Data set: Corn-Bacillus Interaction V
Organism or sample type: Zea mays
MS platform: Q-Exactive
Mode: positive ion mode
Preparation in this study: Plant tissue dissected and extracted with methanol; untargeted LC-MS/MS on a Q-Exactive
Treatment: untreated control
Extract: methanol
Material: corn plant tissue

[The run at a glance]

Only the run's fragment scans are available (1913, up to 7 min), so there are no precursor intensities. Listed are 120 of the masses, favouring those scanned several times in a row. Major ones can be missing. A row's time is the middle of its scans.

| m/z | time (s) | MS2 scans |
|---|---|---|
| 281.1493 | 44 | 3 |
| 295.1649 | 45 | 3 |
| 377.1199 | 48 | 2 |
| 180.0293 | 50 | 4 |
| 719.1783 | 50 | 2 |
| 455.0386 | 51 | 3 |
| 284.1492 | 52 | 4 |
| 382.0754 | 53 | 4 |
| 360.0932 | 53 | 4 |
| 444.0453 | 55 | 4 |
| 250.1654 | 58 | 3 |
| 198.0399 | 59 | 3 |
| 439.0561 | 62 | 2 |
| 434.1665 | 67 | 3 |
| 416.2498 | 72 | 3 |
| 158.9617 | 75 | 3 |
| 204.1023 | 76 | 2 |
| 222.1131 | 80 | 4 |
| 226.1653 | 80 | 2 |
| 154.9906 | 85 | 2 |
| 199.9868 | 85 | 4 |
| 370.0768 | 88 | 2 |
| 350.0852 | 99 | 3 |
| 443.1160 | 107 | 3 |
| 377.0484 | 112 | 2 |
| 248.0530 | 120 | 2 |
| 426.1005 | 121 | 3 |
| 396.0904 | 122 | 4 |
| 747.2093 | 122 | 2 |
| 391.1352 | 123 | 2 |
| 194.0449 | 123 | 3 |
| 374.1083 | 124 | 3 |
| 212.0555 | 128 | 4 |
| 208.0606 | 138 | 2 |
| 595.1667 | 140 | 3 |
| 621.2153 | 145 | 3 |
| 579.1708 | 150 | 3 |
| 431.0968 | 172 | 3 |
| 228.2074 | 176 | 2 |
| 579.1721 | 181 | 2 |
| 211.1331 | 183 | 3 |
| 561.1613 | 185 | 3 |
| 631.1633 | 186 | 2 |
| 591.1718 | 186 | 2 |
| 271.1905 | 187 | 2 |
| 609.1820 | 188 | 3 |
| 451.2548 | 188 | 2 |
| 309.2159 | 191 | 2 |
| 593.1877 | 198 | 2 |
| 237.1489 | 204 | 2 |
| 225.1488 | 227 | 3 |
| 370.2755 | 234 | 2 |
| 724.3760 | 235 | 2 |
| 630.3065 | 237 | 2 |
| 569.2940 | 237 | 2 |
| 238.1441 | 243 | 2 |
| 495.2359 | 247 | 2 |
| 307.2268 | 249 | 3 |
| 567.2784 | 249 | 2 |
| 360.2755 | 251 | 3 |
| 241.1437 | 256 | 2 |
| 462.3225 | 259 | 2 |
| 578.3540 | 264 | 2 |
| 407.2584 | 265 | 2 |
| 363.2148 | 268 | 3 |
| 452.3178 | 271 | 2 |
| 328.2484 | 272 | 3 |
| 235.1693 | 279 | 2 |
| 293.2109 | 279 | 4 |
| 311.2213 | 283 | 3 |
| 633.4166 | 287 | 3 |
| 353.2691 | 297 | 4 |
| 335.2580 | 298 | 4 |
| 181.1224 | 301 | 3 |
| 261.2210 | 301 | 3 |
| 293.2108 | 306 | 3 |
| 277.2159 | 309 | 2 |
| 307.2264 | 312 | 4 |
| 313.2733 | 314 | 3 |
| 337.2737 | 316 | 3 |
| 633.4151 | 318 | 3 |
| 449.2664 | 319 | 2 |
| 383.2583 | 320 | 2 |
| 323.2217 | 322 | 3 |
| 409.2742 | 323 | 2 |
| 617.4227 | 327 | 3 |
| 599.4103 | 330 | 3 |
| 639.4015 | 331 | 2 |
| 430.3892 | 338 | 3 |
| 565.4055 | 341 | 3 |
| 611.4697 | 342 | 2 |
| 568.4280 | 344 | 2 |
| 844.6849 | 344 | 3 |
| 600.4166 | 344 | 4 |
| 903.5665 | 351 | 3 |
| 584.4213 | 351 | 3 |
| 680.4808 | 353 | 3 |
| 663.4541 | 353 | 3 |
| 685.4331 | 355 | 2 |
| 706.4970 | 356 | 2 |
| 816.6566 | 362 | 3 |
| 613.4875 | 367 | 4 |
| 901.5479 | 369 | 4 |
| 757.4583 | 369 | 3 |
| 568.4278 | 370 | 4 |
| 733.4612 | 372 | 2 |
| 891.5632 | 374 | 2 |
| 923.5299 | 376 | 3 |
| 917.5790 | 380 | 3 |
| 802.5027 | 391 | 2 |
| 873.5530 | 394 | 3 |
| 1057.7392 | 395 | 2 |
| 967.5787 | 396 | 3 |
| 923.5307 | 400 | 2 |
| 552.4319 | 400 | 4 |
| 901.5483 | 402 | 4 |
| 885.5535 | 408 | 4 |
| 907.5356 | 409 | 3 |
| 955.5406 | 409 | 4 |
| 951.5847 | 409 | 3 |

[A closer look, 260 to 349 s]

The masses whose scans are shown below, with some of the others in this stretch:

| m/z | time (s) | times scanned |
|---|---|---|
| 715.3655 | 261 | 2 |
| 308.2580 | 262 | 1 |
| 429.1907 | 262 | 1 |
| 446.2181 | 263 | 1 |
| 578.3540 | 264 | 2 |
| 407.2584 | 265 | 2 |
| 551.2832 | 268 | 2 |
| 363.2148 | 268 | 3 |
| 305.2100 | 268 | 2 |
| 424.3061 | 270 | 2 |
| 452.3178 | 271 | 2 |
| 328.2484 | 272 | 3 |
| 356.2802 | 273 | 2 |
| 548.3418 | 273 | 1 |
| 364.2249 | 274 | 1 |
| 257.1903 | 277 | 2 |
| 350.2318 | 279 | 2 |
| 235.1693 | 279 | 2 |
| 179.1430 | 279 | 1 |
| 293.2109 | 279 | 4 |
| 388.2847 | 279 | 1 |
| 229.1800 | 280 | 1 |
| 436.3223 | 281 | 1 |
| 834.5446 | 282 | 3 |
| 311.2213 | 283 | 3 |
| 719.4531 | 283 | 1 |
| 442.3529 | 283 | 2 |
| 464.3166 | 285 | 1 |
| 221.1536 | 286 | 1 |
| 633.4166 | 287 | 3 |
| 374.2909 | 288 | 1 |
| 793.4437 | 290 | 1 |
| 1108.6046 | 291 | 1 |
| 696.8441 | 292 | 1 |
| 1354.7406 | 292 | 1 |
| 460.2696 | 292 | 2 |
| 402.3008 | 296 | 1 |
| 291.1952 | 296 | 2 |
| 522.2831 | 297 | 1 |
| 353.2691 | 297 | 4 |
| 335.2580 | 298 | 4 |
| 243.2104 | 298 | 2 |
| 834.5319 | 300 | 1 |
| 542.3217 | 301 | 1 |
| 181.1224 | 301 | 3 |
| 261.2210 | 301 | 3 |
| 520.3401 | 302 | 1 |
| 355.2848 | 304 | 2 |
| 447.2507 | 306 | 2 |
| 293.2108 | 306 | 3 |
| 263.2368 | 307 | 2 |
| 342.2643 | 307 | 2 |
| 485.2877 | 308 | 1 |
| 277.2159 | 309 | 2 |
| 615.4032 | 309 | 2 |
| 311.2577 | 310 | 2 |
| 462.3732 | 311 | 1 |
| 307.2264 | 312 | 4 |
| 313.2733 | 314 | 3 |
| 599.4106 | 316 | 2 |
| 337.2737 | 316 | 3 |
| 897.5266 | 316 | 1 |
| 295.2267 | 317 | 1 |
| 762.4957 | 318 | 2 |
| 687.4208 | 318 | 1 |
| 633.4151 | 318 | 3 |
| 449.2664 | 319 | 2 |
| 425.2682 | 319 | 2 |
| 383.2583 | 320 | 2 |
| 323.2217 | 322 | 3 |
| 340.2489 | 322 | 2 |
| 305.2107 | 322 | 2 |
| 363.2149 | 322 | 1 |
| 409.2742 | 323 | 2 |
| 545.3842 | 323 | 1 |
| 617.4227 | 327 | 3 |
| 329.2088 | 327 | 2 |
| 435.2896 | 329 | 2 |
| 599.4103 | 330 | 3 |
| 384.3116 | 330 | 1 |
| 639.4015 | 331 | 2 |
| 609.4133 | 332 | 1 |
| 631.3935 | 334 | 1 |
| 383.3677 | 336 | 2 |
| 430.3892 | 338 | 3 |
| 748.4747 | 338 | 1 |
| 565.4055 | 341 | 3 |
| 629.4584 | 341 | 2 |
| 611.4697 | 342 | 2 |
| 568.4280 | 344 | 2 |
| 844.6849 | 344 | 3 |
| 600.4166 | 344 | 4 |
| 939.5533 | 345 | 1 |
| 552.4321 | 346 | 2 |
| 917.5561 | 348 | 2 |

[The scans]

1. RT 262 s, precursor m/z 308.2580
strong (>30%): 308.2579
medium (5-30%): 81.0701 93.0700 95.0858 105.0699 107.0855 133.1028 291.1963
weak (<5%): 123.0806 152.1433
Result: The ion is C19H34NO2+.

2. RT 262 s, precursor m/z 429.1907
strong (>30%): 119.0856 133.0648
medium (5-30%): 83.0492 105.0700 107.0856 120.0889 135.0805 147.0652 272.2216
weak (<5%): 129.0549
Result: The ion is C24H29O7+.

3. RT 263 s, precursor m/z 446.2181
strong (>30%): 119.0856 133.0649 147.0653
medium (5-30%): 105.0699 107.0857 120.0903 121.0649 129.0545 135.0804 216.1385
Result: Ion formula probably C24H32NO7+. Another ion of the same compound would help confirm this.

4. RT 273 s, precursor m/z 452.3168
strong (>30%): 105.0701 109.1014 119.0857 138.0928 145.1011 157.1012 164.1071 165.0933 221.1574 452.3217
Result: Low-mass fragments fit 157.1012 C12H13+, 145.1011 C11H13+, 119.0857 C9H11+, 109.1014 C8H13+, 105.0701 C8H9+.

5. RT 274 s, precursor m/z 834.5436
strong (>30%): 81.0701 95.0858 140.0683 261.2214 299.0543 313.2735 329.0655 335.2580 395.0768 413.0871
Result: [M+NH4]+ of SQDG 16:0_18:3, C43H76O12S (rule-based lipid annotation). Chain lengths come from the fragments; sn-positions and double-bond positions are open.

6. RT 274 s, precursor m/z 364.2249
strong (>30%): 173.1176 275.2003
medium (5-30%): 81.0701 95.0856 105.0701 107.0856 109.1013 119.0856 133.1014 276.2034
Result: Ion formula probably C18H35ClNO4+.

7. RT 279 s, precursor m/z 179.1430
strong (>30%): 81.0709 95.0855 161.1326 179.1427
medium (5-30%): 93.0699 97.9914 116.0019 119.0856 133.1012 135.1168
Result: The ion is C12H19O+. May be an in-source fragment.

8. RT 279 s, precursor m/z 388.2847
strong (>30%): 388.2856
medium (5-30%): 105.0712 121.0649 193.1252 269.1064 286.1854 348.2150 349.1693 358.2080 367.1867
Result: Ion formula probably C24H38NO3+.

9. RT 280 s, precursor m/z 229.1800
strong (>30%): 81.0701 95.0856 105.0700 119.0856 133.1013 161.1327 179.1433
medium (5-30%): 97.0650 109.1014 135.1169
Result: C13H25O3+; most likely C13H24O3 as [M+H]+. No structure assigned.
Candidates for C13H24O3 [M+H]+, with the chance of each: 34% methyl 11-oxododecanoate, COC(=O)CCCCCCCCCC(C)=O; 66% other

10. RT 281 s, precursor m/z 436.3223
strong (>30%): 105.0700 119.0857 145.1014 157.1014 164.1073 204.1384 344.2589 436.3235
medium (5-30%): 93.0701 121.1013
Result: Precursor ion composition C29H42NO2+; no structure assigned.

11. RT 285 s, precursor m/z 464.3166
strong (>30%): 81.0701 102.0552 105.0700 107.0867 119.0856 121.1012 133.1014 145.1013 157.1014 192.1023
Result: Ion C30H42NO3+; neutral C30H41NO3, RDBE 11; structure open.

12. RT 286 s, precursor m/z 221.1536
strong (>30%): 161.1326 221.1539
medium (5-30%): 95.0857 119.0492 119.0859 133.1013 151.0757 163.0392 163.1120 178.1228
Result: The ion is C14H21O2+.

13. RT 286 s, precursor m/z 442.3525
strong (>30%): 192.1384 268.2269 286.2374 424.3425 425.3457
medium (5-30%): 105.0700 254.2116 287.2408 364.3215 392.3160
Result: C25H48NO5+; most likely C25H47NO5 as [M+H]+. No structure assigned.

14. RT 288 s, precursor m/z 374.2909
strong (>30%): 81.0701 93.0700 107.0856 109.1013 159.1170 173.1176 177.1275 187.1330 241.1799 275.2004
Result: C20H40NO5+; most likely C20H36O5 as [M+NH4]+. No structure assigned.

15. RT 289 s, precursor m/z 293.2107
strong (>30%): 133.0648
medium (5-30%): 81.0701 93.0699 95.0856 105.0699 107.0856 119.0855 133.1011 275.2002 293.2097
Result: The ion is C18H29O3+.

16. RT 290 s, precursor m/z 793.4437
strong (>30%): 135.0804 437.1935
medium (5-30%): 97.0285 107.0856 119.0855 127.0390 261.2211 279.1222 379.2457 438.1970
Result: Low-mass fragments fit 119.0855 C9H11+, 107.0856 C8H11+.

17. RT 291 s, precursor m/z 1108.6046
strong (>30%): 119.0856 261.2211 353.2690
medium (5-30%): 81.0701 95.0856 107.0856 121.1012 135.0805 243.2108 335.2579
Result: Low-mass fragments fit 119.0856 C9H11+, 107.0856 C8H11+, 95.0856 C7H11+, 81.0701 C6H9+.

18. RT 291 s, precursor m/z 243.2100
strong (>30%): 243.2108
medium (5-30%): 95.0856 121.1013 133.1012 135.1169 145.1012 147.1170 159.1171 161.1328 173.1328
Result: The ion is C18H27+.

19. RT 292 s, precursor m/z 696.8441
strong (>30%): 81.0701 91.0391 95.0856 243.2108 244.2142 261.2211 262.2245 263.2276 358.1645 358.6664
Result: Low-mass fragments fit 95.0856 C7H11+, 91.0391 C3H7O3+, 81.0701 C6H9+.

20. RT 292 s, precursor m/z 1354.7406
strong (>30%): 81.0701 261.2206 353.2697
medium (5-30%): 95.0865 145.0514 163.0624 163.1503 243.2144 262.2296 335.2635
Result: Low-mass fragments fit 95.0865 C7H11+, 81.0701 C6H9+.

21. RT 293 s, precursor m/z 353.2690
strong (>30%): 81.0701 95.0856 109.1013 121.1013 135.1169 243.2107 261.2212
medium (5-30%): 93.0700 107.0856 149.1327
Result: The ion is C21H37O4+.

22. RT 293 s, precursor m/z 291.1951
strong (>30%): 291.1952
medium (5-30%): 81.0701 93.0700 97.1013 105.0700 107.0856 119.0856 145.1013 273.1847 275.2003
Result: Level 3: related to the [M+H-H2O]+ ion of FA 18:4+1O, CCC=CCC1C(=O)C=CC1CCCCCCCC(=O)O, with +O (+15.9949 Da). That gives C18H27O3+. Most simply an extra oxygen (hydroxylated or oxidized form), position undetermined. The formula is firmer than the structure.

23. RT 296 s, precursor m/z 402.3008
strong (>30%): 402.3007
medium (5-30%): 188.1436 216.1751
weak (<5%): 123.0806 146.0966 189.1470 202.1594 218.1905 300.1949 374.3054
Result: The ion is C25H40NO3+.

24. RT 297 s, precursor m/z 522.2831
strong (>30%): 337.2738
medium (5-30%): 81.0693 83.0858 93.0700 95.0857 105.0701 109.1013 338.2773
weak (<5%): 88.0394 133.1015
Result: The ion is C24H45NO9P+.

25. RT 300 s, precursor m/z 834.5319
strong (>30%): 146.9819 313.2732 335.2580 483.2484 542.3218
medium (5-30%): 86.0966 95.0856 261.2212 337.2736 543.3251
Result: Low-mass fragments fit 95.0856 C7H11+, 86.0966 C5H12N+.

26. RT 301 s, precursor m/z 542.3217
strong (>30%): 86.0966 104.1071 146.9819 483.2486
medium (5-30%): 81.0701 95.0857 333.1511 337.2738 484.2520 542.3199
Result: The ion is C26H50NNaO7P+.

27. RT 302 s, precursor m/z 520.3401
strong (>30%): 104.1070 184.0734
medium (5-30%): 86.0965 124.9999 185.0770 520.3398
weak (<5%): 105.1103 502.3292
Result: Fragments are those of a lysophosphatidylcholine. Mass fits LPC 18:2, C26H50NO7P, as [M+H]+.

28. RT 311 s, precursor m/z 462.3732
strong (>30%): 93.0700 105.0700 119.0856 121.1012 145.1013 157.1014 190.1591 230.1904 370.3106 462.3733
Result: Formula C32H47NO ([M+H]+), rings plus double bonds: 10. No structure assigned.

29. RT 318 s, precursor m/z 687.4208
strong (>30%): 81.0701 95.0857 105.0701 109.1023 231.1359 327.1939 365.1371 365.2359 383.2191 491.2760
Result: Low-mass fragments fit 105.0701 C8H9+, 95.0857 C7H11+, 81.0701 C6H9+.

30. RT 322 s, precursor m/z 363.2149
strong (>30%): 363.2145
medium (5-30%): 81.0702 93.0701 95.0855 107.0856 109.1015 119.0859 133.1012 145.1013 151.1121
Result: The ion is C21H31O5+.

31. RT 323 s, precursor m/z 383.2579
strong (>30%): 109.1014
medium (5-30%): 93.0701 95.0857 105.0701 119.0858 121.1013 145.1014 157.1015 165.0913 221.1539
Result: The ion is C25H35O3+.

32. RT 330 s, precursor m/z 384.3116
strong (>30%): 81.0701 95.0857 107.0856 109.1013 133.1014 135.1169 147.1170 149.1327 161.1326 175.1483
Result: Ion formula probably C22H42NO4+.

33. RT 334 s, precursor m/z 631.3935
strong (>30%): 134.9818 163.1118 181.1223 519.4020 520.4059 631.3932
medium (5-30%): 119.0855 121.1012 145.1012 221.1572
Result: C31H61NaO9P+; most likely C31H61O9P as [M+Na]+. No structure assigned. Another ion of the same compound would help confirm this.

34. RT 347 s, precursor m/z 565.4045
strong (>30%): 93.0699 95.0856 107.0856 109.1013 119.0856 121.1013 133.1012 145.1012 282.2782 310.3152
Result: C40H53O2+; most likely C40H52O2 as [M+H]+. No structure assigned. Class: Prenol lipids.

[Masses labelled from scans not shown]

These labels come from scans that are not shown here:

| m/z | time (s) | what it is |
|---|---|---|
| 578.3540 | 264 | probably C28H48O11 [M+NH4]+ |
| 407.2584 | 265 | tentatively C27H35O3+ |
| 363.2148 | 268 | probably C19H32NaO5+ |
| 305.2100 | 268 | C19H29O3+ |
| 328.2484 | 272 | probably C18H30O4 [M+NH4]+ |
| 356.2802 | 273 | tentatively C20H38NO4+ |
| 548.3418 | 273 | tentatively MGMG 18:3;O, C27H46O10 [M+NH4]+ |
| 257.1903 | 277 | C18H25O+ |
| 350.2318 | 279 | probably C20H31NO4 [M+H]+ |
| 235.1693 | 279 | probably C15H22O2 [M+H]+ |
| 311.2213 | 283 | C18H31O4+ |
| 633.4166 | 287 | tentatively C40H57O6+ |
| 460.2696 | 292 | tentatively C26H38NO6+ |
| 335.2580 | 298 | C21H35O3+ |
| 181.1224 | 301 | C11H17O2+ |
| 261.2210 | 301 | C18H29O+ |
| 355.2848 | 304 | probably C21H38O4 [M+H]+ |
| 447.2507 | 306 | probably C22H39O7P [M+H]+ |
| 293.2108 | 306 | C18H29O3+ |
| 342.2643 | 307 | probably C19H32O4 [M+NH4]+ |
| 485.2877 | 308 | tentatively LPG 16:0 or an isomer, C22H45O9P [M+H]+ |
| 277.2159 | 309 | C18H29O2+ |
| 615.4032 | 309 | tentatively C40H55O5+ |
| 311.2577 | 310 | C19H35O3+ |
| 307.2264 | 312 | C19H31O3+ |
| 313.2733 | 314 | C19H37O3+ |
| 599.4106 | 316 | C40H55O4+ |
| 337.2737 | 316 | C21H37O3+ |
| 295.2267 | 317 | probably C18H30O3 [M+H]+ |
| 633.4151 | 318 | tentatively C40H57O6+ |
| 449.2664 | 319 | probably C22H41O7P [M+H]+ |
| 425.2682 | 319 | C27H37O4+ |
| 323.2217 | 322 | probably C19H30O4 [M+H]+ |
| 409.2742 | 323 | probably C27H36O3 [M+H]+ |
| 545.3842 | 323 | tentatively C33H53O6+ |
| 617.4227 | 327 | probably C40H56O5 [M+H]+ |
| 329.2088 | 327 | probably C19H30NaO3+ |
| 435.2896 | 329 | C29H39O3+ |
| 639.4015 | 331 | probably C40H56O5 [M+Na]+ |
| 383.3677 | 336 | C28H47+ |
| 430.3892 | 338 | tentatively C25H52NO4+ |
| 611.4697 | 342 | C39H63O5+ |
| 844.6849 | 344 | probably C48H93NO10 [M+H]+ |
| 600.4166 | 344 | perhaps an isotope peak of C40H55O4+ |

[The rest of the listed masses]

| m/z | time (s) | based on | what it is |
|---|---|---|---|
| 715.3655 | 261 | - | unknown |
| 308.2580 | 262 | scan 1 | C19H34NO2+ |
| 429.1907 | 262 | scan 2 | C24H29O7+ |
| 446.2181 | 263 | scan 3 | tentatively C24H32NO7+ |
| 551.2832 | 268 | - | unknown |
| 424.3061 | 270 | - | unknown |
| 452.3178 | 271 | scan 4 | unknown |
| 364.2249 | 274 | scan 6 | tentatively C18H35ClNO4+ |
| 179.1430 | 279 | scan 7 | C12H19O+ |
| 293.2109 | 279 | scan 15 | C18H29O3+ |
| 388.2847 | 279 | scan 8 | tentatively C24H38NO3+ |
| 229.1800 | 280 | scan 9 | probably C13H24O3 [M+H]+ |
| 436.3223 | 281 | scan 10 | C29H42NO2+ |
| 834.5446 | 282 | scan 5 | SQDG 16:0_18:3, C43H76O12S [M+NH4]+ |
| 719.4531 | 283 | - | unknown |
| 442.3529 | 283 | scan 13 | probably C25H47NO5 [M+H]+ |
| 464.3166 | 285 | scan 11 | C30H42NO3+ |
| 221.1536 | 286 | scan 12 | C14H21O2+ |
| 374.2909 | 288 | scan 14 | probably C20H36O5 [M+NH4]+ |
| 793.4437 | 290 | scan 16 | unknown |
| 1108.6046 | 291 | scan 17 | unknown |
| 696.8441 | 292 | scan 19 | unknown |
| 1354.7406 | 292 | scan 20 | unknown |
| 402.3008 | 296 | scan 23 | C25H40NO3+ |
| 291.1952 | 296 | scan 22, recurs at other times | C18H27O3+ (perhaps background, or a peak's tail) |
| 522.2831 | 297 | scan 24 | C24H45NO9P+ |
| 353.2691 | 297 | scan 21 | C21H37O4+ |
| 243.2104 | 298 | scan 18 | C18H27+ |
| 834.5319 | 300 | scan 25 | unknown |
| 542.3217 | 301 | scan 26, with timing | probably [M+Na]+ of the molecule that gives 520.3401 (LPC 18:2) |
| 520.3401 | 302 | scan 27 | LPC 18:2, C26H50NO7P [M+H]+ |
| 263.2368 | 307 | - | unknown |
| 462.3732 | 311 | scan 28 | probably C32H47NO [M+H]+ |
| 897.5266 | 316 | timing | probably [2M+H]+ of the molecule that gives 449.2664 (C22H41O7P) |
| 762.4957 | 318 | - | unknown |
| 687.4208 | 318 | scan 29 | unknown |
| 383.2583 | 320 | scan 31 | C25H35O3+ |
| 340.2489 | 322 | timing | probably [M+NH4]+ of the molecule that gives 323.2217 (C19H30O4) |
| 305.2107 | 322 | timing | probably [M+H-H2O]+ of the molecule that gives 323.2217 (C19H30O4) |
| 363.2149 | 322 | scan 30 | C21H31O5+ |
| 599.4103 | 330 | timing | probably [M+H-H2O]+ of the molecule that gives 617.4227 (C40H56O5) |
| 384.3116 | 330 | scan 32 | tentatively C22H42NO4+ |
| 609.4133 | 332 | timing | probably [M+H]+ of the molecule that gives 631.3935 (C31H61O9P) |
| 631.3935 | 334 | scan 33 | probably C31H61O9P [M+Na]+ |
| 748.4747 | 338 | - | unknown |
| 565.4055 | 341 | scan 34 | probably C40H52O2 [M+H]+ |
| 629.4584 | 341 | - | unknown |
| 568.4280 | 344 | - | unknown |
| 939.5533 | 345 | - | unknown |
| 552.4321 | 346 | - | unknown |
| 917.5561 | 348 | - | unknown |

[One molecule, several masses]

- At 302 s, 2 masses probably come from one molecule, LPC 18:2 (C26H50NO7P): 520.3401 [M+H]+ and 542.3217 [M+Na]+.
- At 319 s, 2 masses probably come from one molecule, C22H41O7P: 449.2664 [M+H]+ and 897.5266 [2M+H]+.
- At 322 s, 3 masses probably come from one molecule, C19H30O4: 323.2217 [M+H]+, 340.2489 [M+NH4]+ and 305.2107 [M+H-H2O]+.
- At 327 s, 2 masses probably come from one molecule, C40H56O5: 617.4227 [M+H]+ and 599.4103 [M+H-H2O]+.
- At 334 s, 2 masses probably come from one molecule, C31H61O9P: 631.3935 [M+Na]+ and 609.4133 [M+H]+.